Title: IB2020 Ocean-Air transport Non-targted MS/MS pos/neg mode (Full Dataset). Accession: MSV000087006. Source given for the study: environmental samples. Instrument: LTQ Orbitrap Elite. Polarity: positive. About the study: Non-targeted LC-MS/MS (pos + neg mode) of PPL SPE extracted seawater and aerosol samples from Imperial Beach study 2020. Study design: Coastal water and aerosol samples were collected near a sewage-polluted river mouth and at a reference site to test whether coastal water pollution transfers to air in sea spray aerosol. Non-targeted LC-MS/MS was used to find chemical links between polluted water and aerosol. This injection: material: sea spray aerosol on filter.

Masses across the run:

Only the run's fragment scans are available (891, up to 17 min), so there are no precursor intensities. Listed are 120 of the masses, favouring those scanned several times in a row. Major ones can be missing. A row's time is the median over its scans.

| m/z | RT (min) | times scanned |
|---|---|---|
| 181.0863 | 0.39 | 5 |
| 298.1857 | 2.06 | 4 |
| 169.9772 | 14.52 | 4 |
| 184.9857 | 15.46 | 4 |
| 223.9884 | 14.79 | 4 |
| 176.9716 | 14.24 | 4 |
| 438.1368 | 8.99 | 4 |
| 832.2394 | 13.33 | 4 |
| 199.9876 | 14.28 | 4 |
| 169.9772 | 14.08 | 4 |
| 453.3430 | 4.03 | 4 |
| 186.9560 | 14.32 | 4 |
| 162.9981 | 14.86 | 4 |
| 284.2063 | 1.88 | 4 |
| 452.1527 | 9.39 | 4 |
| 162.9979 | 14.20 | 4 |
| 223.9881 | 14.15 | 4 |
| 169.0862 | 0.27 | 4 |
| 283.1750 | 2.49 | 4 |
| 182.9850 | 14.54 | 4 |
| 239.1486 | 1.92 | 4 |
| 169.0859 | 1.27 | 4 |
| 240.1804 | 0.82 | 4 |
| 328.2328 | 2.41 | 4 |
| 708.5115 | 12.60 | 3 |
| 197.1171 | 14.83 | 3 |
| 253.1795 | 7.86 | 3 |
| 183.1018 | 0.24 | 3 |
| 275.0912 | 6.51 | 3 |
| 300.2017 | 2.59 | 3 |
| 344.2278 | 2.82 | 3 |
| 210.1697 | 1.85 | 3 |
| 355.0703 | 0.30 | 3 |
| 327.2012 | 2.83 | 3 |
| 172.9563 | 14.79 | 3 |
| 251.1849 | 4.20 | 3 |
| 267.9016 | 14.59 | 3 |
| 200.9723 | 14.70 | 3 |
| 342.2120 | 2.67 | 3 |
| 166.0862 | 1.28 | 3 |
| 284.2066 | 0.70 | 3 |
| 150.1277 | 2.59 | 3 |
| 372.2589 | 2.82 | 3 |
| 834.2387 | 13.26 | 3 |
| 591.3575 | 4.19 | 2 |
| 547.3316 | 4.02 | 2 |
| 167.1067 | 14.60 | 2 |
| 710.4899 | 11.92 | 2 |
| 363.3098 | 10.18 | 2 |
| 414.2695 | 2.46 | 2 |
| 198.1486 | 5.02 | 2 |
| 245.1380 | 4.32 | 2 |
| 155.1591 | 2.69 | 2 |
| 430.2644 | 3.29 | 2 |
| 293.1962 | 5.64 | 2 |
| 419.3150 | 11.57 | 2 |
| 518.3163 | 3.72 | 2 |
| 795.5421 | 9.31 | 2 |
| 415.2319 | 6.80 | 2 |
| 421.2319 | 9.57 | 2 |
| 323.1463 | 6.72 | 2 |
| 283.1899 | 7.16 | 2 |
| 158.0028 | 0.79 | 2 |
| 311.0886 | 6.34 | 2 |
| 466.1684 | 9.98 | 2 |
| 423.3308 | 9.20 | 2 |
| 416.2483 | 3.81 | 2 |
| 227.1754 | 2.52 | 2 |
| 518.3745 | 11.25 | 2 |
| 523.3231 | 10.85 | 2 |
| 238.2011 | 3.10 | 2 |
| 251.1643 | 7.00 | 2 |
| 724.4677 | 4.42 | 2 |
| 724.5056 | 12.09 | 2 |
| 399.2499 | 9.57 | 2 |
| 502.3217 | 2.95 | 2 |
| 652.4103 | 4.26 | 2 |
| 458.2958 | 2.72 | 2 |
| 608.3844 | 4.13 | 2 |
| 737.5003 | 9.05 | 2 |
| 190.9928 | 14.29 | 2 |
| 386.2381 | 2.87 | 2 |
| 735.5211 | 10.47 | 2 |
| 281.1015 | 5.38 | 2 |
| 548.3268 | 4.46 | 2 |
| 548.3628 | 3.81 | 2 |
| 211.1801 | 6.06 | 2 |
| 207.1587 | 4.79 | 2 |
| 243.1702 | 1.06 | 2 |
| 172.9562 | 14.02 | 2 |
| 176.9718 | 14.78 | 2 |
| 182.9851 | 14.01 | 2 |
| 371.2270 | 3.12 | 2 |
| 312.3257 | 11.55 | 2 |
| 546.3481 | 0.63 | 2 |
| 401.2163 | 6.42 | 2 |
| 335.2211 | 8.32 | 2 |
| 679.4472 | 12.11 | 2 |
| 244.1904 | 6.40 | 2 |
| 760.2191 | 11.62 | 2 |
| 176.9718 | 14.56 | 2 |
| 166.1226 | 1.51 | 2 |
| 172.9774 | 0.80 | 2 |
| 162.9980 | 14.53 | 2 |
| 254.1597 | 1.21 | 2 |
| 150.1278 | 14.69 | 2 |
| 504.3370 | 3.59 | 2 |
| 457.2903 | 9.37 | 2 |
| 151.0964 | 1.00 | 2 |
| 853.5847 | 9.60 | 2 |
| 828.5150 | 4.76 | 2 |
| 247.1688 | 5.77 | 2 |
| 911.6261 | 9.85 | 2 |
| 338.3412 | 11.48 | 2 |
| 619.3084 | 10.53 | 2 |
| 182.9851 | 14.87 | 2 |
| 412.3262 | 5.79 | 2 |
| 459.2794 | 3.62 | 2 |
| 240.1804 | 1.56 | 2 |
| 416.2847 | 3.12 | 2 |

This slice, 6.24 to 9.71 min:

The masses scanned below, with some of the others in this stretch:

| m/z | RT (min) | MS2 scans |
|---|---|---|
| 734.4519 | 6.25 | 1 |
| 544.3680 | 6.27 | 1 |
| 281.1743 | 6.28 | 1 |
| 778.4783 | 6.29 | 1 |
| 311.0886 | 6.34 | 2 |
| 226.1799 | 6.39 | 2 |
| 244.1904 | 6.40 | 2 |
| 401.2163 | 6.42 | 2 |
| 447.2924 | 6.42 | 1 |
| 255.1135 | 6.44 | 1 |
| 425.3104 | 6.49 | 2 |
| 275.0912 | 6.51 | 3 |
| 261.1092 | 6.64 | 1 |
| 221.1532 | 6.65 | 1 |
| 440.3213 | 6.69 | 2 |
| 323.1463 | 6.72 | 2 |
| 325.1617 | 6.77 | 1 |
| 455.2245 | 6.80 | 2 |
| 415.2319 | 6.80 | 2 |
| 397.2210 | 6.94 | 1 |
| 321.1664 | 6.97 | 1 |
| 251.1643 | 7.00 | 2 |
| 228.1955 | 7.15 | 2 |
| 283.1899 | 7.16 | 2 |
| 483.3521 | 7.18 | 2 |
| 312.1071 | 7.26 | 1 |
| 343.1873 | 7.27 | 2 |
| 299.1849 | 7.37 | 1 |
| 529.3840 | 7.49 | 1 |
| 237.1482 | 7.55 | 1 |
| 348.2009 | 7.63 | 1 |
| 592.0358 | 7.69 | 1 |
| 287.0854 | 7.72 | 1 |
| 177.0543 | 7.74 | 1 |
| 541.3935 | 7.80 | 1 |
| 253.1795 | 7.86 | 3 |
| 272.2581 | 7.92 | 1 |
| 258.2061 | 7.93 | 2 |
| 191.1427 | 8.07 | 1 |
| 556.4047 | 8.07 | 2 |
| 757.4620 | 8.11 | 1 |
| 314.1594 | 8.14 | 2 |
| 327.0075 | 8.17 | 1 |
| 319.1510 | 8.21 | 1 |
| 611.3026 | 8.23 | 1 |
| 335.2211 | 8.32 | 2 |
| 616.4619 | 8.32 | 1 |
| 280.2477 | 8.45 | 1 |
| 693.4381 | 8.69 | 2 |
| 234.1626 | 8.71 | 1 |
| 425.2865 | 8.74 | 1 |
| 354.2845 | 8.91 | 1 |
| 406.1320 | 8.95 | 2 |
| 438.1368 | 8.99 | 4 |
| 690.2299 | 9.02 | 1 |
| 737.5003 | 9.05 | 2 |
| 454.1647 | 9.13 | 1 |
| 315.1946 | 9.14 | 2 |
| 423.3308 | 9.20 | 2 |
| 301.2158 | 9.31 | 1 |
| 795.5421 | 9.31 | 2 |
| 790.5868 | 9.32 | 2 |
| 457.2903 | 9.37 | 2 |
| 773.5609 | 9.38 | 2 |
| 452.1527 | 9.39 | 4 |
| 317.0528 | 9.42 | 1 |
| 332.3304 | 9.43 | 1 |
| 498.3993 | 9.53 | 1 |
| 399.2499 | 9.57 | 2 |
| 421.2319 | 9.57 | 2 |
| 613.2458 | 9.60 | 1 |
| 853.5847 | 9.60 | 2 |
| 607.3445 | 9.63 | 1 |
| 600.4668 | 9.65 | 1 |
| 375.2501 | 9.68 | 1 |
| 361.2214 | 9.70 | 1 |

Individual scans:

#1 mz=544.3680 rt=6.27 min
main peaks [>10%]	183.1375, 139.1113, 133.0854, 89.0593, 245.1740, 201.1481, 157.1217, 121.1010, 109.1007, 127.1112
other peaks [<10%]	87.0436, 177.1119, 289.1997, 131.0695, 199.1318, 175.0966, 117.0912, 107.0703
C25H54NO11+; most likely C25H50O11 as [M+NH4]+. No structure assigned.
Peak formulas, by exact mass:
  289.1997: C15H29O5+
  245.1740: C13H25O4+
  201.1481: C11H21O3+
  199.1318: C11H19O3+
  183.1375: C11H19O2+
  177.1119: C8H17O4+
  157.1217: C9H17O2+
  139.1113: C9H15O+
  133.0854: C6H13O3+
  131.0695: C6H11O3+
  127.1112: C8H15O+
  121.1010: C9H13+
  109.1007: C8H13+
  89.0593: C4H9O2+
  87.0436: C4H7O2+

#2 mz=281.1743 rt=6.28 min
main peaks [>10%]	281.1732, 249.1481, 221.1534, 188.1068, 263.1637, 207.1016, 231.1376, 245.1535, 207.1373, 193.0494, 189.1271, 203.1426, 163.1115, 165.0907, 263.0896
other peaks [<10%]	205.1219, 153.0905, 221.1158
The ion is C16H25O4+.
Peak formulas, by exact mass:
  281.1732: precursor
  263.1637: C16H23O3+
  249.1481: C15H21O3+
  245.1535: C16H21O2+
  231.1376: C15H19O2+
  221.1534: C14H21O2+
  221.1158: C13H17O3+
  207.1373: C13H19O2+
  207.1016: C12H15O3+
  205.1219: C13H17O2+
  203.1426: C14H19O+
  189.1271: C13H17O+
  165.0907: C10H13O2+
  163.1115: C11H15O+
  153.0905: C9H13O2+

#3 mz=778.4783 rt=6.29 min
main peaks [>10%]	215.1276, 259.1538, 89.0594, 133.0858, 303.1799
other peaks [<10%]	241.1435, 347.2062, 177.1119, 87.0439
C35H72NO17+; most likely C35H68O17 as [M+NH4]+. No structure assigned.
Chance of each structure for C35H68O17 [M+NH4]+:
  22% O=C(O)CCCCCCCC(=O)OCCOCCOCCOCCOCCOCCOCCOCCOCCOCCOCCOCCOCCO (in silico)
  78% none of these
Peak formulas, by exact mass:
  303.1799: C15H27O6+
  259.1538: C13H23O5+
  241.1435: C13H21O4+
  215.1276: C11H19O4+
  133.0858: C6H13O3+
  89.0594: C4H9O2+

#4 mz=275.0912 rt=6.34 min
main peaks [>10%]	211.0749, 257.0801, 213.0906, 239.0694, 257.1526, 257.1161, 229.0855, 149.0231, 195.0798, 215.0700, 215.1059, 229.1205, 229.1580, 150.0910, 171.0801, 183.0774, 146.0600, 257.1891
The ion is C15H15O5+.
Peak formulas, by exact mass:
  257.0801: C15H13O4+
  239.0694: C15H11O3+
  229.0855: C14H13O3+
  215.0700: C13H11O3+
  213.0906: C14H13O2+
  211.0749: C14H11O2+
  195.0798: C14H11O+
  171.0801: C12H11O+
  149.0231: C8H5O3+

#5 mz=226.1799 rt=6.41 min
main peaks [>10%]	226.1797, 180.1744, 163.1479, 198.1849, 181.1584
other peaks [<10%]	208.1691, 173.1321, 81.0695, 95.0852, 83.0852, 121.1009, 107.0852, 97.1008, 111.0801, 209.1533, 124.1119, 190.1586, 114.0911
The ion is C13H24NO2+.
Peak formulas, by exact mass:
  226.1797: precursor
  209.1533: C13H21O2+
  208.1691: C13H22NO+
  198.1849: C12H24NO+
  190.1586: C13H20N+
  181.1584: C12H21O+
  180.1744: C12H22N+
  173.1321: C13H17+
  163.1479: C12H19+
  124.1119: C8H14N+
  121.1009: C9H13+
  114.0911: C6H12NO+
  111.0801: C7H11O+
  107.0852: C8H11+
  97.1008: C7H13+
  95.0852: C7H11+
  83.0852: C6H11+
  81.0695: C6H9+

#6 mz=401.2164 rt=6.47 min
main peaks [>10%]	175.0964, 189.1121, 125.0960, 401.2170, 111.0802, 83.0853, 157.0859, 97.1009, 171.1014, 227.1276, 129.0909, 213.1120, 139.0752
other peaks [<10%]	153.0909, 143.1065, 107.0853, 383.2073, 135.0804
Best ion formula, uncertain: C20H33O8+.
Peak formulas, by exact mass:
  401.2170: precursor
  227.1276: C12H19O4+
  213.1120: C11H17O4+
  189.1121: C9H17O4+
  175.0964: C8H15O4+
  171.1014: C9H15O3+
  157.0859: C8H13O3+
  153.0909: C9H13O2+
  143.1065: C8H15O2+
  139.0752: C8H11O2+
  135.0804: C9H11O+
  129.0909: C7H13O2+
  125.0960: C8H13O+
  111.0802: C7H11O+
  107.0853: C8H11+
  97.1009: C7H13+
  83.0853: C6H11+

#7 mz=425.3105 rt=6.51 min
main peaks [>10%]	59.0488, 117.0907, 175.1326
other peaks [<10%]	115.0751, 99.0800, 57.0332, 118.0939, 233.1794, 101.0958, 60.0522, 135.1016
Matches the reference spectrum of PPG (7). Formula C21H44O8, ion [M+H]+, structure CC(O)COC(C)COC(C)COC(C)COC(C)COC(C)COC(C)CO. Compound class: Organic oxygen compounds > Organooxygen compounds.
Peak formulas, by exact mass:
  175.1326: C9H19O3+
  117.0907: C6H13O2+
  101.0958: C6H13O+
  99.0800: C6H11O+
  59.0488: C3H7O+
  57.0332: C3H5O+

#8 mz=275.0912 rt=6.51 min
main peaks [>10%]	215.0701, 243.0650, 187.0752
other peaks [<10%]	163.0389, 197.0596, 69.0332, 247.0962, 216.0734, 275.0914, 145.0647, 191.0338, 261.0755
The ion is C15H15O5+.
Peak formulas, by exact mass:
  275.0914: precursor
  247.0962: C14H15O4+
  243.0650: C14H11O4+
  215.0701: C13H11O3+
  197.0596: C13H9O2+
  187.0752: C12H11O2+
  163.0389: C9H7O3+
  69.0332: C4H5O+

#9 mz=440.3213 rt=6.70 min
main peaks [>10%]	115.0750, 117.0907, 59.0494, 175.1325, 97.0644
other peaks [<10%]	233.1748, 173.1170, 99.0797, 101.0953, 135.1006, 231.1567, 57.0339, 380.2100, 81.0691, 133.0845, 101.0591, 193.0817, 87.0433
C21H46NO8+; most likely C21H42O8 as [M+NH4]+. No structure assigned. Class: Organooxygen compounds.
Chance of each structure for C21H42O8 [M+NH4]+:
  10% CC(O)COC(C)COC(C)COC(C)COC(C)COC(C)COCC1CO1 (in silico)
  3% CC(=O)COC(C)COC(C)COC(C)COC(C)COC(C)COC(C)CO (in silico)
  87% none of these
Peak formulas, by exact mass:
  233.1748: C12H25O4+
  175.1325: C9H19O3+
  173.1170: C9H17O3+
  117.0907: C6H13O2+
  115.0750: C6H11O2+
  99.0797: C6H11O+
  97.0644: C6H9O+
  59.0494: C3H7O+

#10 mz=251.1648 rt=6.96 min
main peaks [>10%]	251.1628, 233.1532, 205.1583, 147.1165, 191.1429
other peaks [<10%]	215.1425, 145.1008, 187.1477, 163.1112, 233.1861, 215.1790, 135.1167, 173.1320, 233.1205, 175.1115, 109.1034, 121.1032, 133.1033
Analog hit: parthenolide | C=C1C(=O)OC2C1CCC(C)=CCCC1(C)OC21 | [M+H]+ | delta +2.0157 | +H2. Formula C15H22O3, [M+H]+. Reads as two more hydrogens (a reduced form). The formula is firmer than the structure.
Peak formulas, by exact mass:
  251.1628: precursor
  233.1532: C15H21O2+
  215.1425: C15H19O+
  205.1583: C14H21O+
  191.1429: C13H19O+
  187.1477: C14H19+
  175.1115: C12H15O+
  173.1320: C13H17+
  163.1112: C11H15O+
  147.1165: C11H15+
  145.1008: C11H13+
  135.1167: C10H15+

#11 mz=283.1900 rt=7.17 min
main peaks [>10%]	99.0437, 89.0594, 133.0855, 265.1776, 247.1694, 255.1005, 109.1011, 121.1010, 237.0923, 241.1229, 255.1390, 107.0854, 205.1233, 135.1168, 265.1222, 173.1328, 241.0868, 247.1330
The ion is C16H27O4+.
Peak formulas, by exact mass:
  247.1694: C16H23O2+
  173.1328: C13H17+
  135.1168: C10H15+
  121.1010: C9H13+
  109.1011: C8H13+
  107.0854: C8H11+
  99.0437: C5H7O2+

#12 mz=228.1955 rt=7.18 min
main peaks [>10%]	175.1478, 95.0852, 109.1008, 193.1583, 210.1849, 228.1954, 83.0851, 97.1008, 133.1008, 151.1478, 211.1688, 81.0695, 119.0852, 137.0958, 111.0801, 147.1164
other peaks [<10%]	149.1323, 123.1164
The ion is C13H26NO2+. Class: Fatty Acyls.
Peak formulas, by exact mass:
  228.1954: precursor
  211.1688: C13H23O2+
  210.1849: C13H24NO+
  193.1583: C13H21O+
  175.1478: C13H19+
  151.1478: C11H19+
  149.1323: C11H17+
  147.1164: C11H15+
  133.1008: C10H13+
  123.1164: C9H15+
  119.0852: C9H11+
  111.0801: C7H11O+
  109.1008: C8H13+
  97.1008: C7H13+
  95.0852: C7H11+
  83.0851: C6H11+
  81.0695: C6H9+

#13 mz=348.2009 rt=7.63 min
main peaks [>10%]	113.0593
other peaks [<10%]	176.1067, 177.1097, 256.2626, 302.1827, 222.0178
Best ion formula, uncertain: C16H30NO7+. This scan alone may not settle the call.
Peak formulas, by exact mass:
  176.1067: C11H14NO+
  113.0593: C6H9O2+

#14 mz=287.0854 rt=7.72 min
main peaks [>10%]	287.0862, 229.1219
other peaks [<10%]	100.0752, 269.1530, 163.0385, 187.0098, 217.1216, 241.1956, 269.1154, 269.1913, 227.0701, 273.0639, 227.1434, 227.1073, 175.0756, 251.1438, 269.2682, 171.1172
By mass alone: 100.0752 C5H10NO+.

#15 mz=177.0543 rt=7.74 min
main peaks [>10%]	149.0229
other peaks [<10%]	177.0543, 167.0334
The ion is C10H9O3+.
Peak formulas, by exact mass:
  177.0543: precursor
  149.0229: C8H5O3+

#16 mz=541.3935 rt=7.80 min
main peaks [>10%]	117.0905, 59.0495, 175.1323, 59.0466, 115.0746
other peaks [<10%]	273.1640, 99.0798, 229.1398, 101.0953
[M+H]+ of C27H56O10, probably PPG (9), CC(O)COC(C)COC(C)COC(C)COC(C)COC(C)COC(C)COC(C)COC(C)CO. Class: Organooxygen compounds.
Chance of each structure for C27H56O10 [M+H]+:
  78% PPG (9), CC(O)COC(C)COC(C)COC(C)COC(C)COC(C)COC(C)COC(C)COC(C)CO
  22% none of these
Peak formulas, by exact mass:
  175.1323: C9H19O3+
  117.0905: C6H13O2+
  115.0746: C6H11O2+
  101.0953: C6H13O+
  99.0798: C6H11O+
  59.0495: C3H7O+

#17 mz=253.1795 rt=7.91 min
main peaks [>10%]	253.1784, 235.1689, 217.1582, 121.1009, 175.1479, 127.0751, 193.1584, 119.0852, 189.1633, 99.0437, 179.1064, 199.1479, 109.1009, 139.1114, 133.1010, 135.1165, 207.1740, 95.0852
C15H25O3+; most likely C15H24O3 as [M+H]+. No structure assigned.
Chance of each structure for C15H24O3 [M+H]+:
  31% 7-methylidene-10-oxo-4-propan-2-ylundec-5-enoic acid, C=C(C=CC(CCC(=O)O)C(C)C)CCC(C)=O
  13% tricinonoic acid, C=C(C=CC(CCC(C)=O)C(C)C)CCC(=O)O
  56% none of these
Peak formulas, by exact mass:
  253.1784: precursor
  235.1689: C15H23O2+
  217.1582: C15H21O+
  207.1740: C14H23O+
  199.1479: C15H19+
  193.1584: C13H21O+
  189.1633: C14H21+
  179.1064: C11H15O2+
  175.1479: C13H19+
  139.1114: C9H15O+
  135.1165: C10H15+
  133.1010: C10H13+
  127.0751: C7H11O2+
  121.1009: C9H13+
  119.0852: C9H11+
  109.1009: C8H13+
  99.0437: C5H7O2+
  95.0852: C7H11+

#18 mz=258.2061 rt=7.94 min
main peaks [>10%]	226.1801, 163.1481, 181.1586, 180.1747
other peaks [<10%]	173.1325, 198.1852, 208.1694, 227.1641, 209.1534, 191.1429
C14H28NO3+; most likely C14H27NO3 as [M+H]+. No structure assigned. Class: Fatty Acyls.
Chance of each structure for C14H27NO3 [M+H]+:
  9% COC(=O)CCCCCCCCCCCC(N)=O (in silico)
  3% 14-amino-14-oxotetradecanoic acid, NC(=O)CCCCCCCCCCCCC(=O)O (in silico)
  88% none of these
Peak formulas, by exact mass:
  226.1801: C13H24NO2+
  208.1694: C13H22NO+
  198.1852: C12H24NO+
  181.1586: C12H21O+
  180.1747: C12H22N+
  173.1325: C13H17+
  163.1481: C12H19+

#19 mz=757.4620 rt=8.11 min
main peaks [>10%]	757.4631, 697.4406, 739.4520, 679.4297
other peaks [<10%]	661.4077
C42H65N2O10+; most likely C42H64N2O10 as [M+H]+. No structure assigned.
Chance of each structure for C42H64N2O10 [M+H]+:
  5% CNCCNCC1(O)C2OC(=O)C=C2C2C(CC3(O)C2(C)CCC2C3(O)CC3CC(C(C)C4CCCC4)CCC4C(O)CCC2(C=O)C34OC(C)=O)C1O (in silico)
  3% CNCCNCC1(O)C2OC(=O)C=C2C2C(CC3(OC(C)=O)C2(C)CCC2C3(O)CC3CC(C(C)C4CCCC4)CCC4C(O)CCC2(C=O)C34O)C1O (in silico)
  3% CNCCNCC1(O)C2OC(=O)C=C2C2C(CC3(O)C2(C)CCC2C3(O)CC3CC(C(C)C4CCCC4)CCC4C(OC(C)=O)CCC2(C=O)C34O)C1O (in silico)
  89% none of these
Peak formulas, by exact mass:
  757.4631: precursor
  739.4520: C42H63N2O9+
  697.4406: C40H61N2O8+
  679.4297: C40H59N2O7+
  661.4077: C41H57O7+

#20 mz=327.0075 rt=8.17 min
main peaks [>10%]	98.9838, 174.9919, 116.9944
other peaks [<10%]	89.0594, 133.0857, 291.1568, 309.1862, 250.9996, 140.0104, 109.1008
Best ion formula, uncertain: C9H19Cl3O4P+. Class: Organic phosphoric acids and derivatives.

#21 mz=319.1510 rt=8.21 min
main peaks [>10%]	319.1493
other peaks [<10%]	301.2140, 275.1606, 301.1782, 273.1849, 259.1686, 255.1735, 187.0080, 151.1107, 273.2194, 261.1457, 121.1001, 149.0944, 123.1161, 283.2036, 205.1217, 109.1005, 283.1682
Best ion formula, uncertain: C16H24NaO5+.
Peak formulas, by exact mass:
  319.1493: precursor
  275.1606: C15H24NaO3+
  261.1457: C14H22NaO3+
  205.1217: C13H17O2+
  151.1107: C10H15O+
  123.1161: C9H15+
  121.1001: C9H13+
  109.1005: C8H13+

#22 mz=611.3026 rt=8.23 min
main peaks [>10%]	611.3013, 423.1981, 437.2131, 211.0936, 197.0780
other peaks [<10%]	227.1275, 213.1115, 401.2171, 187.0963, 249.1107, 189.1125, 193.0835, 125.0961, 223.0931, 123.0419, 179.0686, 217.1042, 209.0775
Best ion formula, uncertain: C29H48NaO12+.
Peak formulas, by exact mass:
  611.3013: precursor
  437.2131: C21H34NaO8+
  423.1981: C20H32NaO8+
  401.2171: C20H33O8+
  227.1275: C12H19O4+
  213.1115: C11H17O4+
  211.0936: C9H16NaO4+
  197.0780: C8H14NaO4+
  187.0963: C9H15O4+

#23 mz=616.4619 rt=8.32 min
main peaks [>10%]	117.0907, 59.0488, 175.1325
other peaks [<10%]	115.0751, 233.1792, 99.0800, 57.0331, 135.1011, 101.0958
[M+NH4]+ of C30H62O11, probably PPG (10), CC(O)COC(C)COC(C)COC(C)COC(C)COC(C)COC(C)COC(C)COC(C)COC(C)CO. Class: Organooxygen compounds.
Chance of each structure for C30H62O11 [M+NH4]+:
  81% PPG (10), CC(O)COC(C)COC(C)COC(C)COC(C)COC(C)COC(C)COC(C)COC(C)COC(C)CO
  6% CC(O)COC(C)COC(C)COC(C)COC(C)COCC(C)OCC(C)OCC(C)OCC(C)OCC(C)O
  13% none of these
Peak formulas, by exact mass:
  175.1325: C9H19O3+
  135.1011: C6H15O3+
  117.0907: C6H13O2+
  115.0751: C6H11O2+
  99.0800: C6H11O+
  59.0488: C3H7O+
  57.0331: C3H5O+

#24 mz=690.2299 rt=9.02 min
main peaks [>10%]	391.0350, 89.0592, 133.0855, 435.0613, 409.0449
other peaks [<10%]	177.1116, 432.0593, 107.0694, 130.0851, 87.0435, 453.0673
By mass alone: 133.0855 C6H13O3+, 89.0592 C4H9O2+.

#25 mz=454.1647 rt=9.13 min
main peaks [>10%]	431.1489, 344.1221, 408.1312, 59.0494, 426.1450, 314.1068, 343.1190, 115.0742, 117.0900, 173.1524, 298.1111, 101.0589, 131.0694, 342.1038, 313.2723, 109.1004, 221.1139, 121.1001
By mass alone: 109.1004 C8H13+, 59.0494 C3H7O+.

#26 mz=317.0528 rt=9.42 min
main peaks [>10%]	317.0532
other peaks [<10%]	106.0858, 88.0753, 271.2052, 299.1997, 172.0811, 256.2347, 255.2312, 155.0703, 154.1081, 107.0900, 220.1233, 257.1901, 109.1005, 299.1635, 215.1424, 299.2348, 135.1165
By mass alone: 155.0703 C8H11O3+, 109.1005 C8H13+, 106.0858 C4H12NO2+, 88.0753 C4H10NO+.

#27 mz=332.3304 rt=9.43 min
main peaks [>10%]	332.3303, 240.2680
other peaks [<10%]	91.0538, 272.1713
Likely Benzyl-dimethyl-tetradecylammonium, CCCCCCCCCCCCCC[N+](C)(C)Cc1ccccc1 or a close isomer (C23H42N, [M]+). Class: Benzene and substituted derivatives.
Chance of each structure:
  48% Benzyl-dimethyl-tetradecylammonium, CCCCCCCCCCCCCC[N+](C)(C)Cc1ccccc1 as [M]+
  9% N-benzyl-14-methylpentadecan-1-amine, CC(C)CCCCCCCCCCCCCNCc1ccccc1 as [M+H]+
  4% N-benzylhexadecan-1-amine, CCCCCCCCCCCCCCCCNCc1ccccc1 as [M+H]+
  39% none of these
Peak formulas, by exact mass:
  332.3303: precursor
  240.2680: C16H34N+
  91.0538: C7H7+

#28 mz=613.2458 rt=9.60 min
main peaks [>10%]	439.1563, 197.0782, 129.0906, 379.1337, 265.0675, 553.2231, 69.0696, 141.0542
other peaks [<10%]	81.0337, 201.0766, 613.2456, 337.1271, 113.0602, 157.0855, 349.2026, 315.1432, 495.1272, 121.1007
Precursor loses C2H4O2 to 553.2231. By mass alone: 141.0542 C7H9O3+, 129.0906 C7H13O2+, 81.0337 C5H5O+, 69.0696 C5H9+.

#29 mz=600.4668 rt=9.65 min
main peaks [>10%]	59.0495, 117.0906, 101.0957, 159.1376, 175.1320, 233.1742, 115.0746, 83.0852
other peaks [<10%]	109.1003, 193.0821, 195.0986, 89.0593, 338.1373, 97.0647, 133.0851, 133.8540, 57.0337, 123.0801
C30H66NO10+; most likely C30H62O10 as [M+NH4]+. No structure assigned. Class: Organooxygen compounds.
Peak formulas, by exact mass:
  233.1742: C12H25O4+
  175.1320: C9H19O3+
  159.1376: C9H19O2+
  133.0851: C6H13O3+
  123.0801: C8H11O+
  117.0906: C6H13O2+
  115.0746: C6H11O2+
  109.1003: C8H13+
  101.0957: C6H13O+
  97.0647: C6H9O+
  89.0593: C4H9O2+
  83.0852: C6H11+
  59.0495: C3H7O+
  57.0337: C3H5O+

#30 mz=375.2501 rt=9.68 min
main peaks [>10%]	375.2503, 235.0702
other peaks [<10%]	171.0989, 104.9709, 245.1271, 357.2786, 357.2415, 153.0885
The ion is C21H36NaO4+. Another ion of the same compound would help confirm this.

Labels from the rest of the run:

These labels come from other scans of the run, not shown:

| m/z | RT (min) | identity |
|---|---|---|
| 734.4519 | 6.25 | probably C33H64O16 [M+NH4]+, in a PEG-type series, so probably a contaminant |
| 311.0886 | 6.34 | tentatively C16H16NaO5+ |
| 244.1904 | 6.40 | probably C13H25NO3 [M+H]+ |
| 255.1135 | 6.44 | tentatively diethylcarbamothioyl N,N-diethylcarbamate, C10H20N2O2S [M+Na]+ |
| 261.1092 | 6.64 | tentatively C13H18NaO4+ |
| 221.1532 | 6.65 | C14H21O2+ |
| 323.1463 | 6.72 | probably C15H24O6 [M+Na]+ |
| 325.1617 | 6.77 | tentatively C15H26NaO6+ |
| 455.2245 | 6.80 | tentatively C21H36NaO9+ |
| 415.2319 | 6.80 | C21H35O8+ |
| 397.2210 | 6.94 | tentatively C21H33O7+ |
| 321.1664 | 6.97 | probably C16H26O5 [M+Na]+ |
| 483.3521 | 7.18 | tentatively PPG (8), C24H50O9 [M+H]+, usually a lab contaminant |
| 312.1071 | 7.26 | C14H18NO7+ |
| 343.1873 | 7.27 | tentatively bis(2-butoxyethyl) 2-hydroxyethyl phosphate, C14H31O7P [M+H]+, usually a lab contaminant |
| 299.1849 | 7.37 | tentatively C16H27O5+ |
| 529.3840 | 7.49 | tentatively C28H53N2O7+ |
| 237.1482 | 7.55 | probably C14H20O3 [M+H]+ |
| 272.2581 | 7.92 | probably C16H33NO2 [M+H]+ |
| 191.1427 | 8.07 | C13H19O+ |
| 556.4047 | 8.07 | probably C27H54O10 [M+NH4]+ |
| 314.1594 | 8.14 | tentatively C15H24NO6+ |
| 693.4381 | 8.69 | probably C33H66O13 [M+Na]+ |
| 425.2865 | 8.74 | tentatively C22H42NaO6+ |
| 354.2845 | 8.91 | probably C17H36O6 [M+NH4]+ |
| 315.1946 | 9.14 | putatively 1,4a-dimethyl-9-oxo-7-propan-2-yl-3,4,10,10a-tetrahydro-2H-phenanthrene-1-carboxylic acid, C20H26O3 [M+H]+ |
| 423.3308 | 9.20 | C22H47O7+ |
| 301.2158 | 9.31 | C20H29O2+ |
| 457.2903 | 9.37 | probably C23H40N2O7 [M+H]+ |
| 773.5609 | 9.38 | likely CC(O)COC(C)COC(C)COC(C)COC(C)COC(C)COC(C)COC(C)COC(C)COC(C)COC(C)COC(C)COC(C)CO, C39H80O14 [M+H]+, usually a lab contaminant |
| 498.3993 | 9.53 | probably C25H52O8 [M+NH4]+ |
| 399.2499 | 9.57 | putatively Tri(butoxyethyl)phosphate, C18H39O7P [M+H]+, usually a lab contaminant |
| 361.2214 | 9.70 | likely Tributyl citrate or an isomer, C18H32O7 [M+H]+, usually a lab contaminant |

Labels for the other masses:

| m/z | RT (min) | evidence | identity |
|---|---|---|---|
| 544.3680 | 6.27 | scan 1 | probably C25H50O11 [M+NH4]+ |
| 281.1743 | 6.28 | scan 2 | C16H25O4+ |
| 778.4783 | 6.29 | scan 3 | probably C35H68O17 [M+NH4]+, in a PEG-type series, so probably a contaminant |
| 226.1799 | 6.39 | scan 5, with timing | probably [M+H-H2O]+ of the molecule that gives 244.1904 (C13H25NO3) |
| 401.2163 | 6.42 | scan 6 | tentatively C20H33O8+ |
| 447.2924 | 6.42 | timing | probably [M+Na]+ of the molecule that gives 425.3104 (putatively PPG (7)), usually a lab contaminant |
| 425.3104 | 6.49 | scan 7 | putatively PPG (7), C21H44O8 [M+H]+, usually a lab contaminant |
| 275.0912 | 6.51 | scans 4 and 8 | C15H15O5+ |
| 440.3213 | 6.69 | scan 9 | probably C21H42O8 [M+NH4]+ |
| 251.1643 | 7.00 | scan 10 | probably C15H22O3 [M+H]+ |
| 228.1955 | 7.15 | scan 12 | C13H26NO2+ |
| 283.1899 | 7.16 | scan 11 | C16H27O4+ |
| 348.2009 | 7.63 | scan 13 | tentatively C16H30NO7+ |
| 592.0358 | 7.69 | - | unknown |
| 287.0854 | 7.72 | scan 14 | unknown |
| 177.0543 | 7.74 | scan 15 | C10H9O3+ |
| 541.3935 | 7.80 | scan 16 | likely PPG (9), C27H56O10 [M+H]+, usually a lab contaminant |
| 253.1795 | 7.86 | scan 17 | probably C15H24O3 [M+H]+ |
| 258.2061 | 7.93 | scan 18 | probably C14H27NO3 [M+H]+ |
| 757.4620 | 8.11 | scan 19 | probably C42H64N2O10 [M+H]+ |
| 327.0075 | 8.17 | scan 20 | tentatively C9H19Cl3O4P+ |
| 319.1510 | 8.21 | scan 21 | tentatively C16H24NaO5+ |
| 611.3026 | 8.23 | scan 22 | tentatively C29H48NaO12+ |
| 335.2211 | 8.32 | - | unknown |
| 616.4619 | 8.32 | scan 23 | likely PPG (10), C30H62O11 [M+NH4]+, usually a lab contaminant |
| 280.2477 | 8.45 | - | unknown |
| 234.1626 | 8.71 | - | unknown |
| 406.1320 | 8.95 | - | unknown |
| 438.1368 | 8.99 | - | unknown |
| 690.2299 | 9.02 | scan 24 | unknown |
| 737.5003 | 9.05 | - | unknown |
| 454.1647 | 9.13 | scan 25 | unknown |
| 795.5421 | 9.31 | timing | probably [M+Na]+ of the molecule that gives 773.5609 (C39H80O14), usually a lab contaminant |
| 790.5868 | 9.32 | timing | probably [M+NH4]+ of the molecule that gives 773.5609 (C39H80O14), usually a lab contaminant |
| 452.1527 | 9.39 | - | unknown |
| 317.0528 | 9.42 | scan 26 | unknown |
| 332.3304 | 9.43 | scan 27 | likely Benzyl-dimethyl-tetradecylammonium or an isomer, C23H42N [M]+, usually a lab contaminant |
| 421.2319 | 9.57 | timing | probably [M+Na]+ of the molecule that gives 399.2499 (putatively Tri(butoxyethyl)phosphate), usually a lab contaminant |
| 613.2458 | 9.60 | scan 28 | unknown |
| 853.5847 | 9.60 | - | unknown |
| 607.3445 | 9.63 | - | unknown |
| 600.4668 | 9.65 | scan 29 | probably C30H62O10 [M+NH4]+ |
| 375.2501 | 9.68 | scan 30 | probably C21H36NaO4+ |

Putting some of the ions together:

- At 6.40 min, 2 masses probably come from one molecule, C13H25NO3: 244.1904 [M+H]+ and 226.1799 [M+H-H2O]+.
- At 6.49 min, 2 masses probably come from one molecule, putatively PPG (7) (C21H44O8), usually a lab contaminant: 425.3104 [M+H]+ and 447.2924 [M+Na]+.
- At 9.38 min, 3 masses probably come from one molecule, likely CC(O)COC(C)COC(C)COC(C)COC(C)COC(C)COC(C)COC(C)COC(C)COC(C)COC(C)COC(C)COC(C)CO (C39H80O14), usually a lab contaminant: 773.5609 [M+H]+, 795.5421 [M+Na]+ and 790.5868 [M+NH4]+.
- At 9.57 min, 2 masses probably come from one molecule, putatively Tri(butoxyethyl)phosphate (C18H39O7P), usually a lab contaminant: 399.2499 [M+H]+ and 421.2319 [M+Na]+.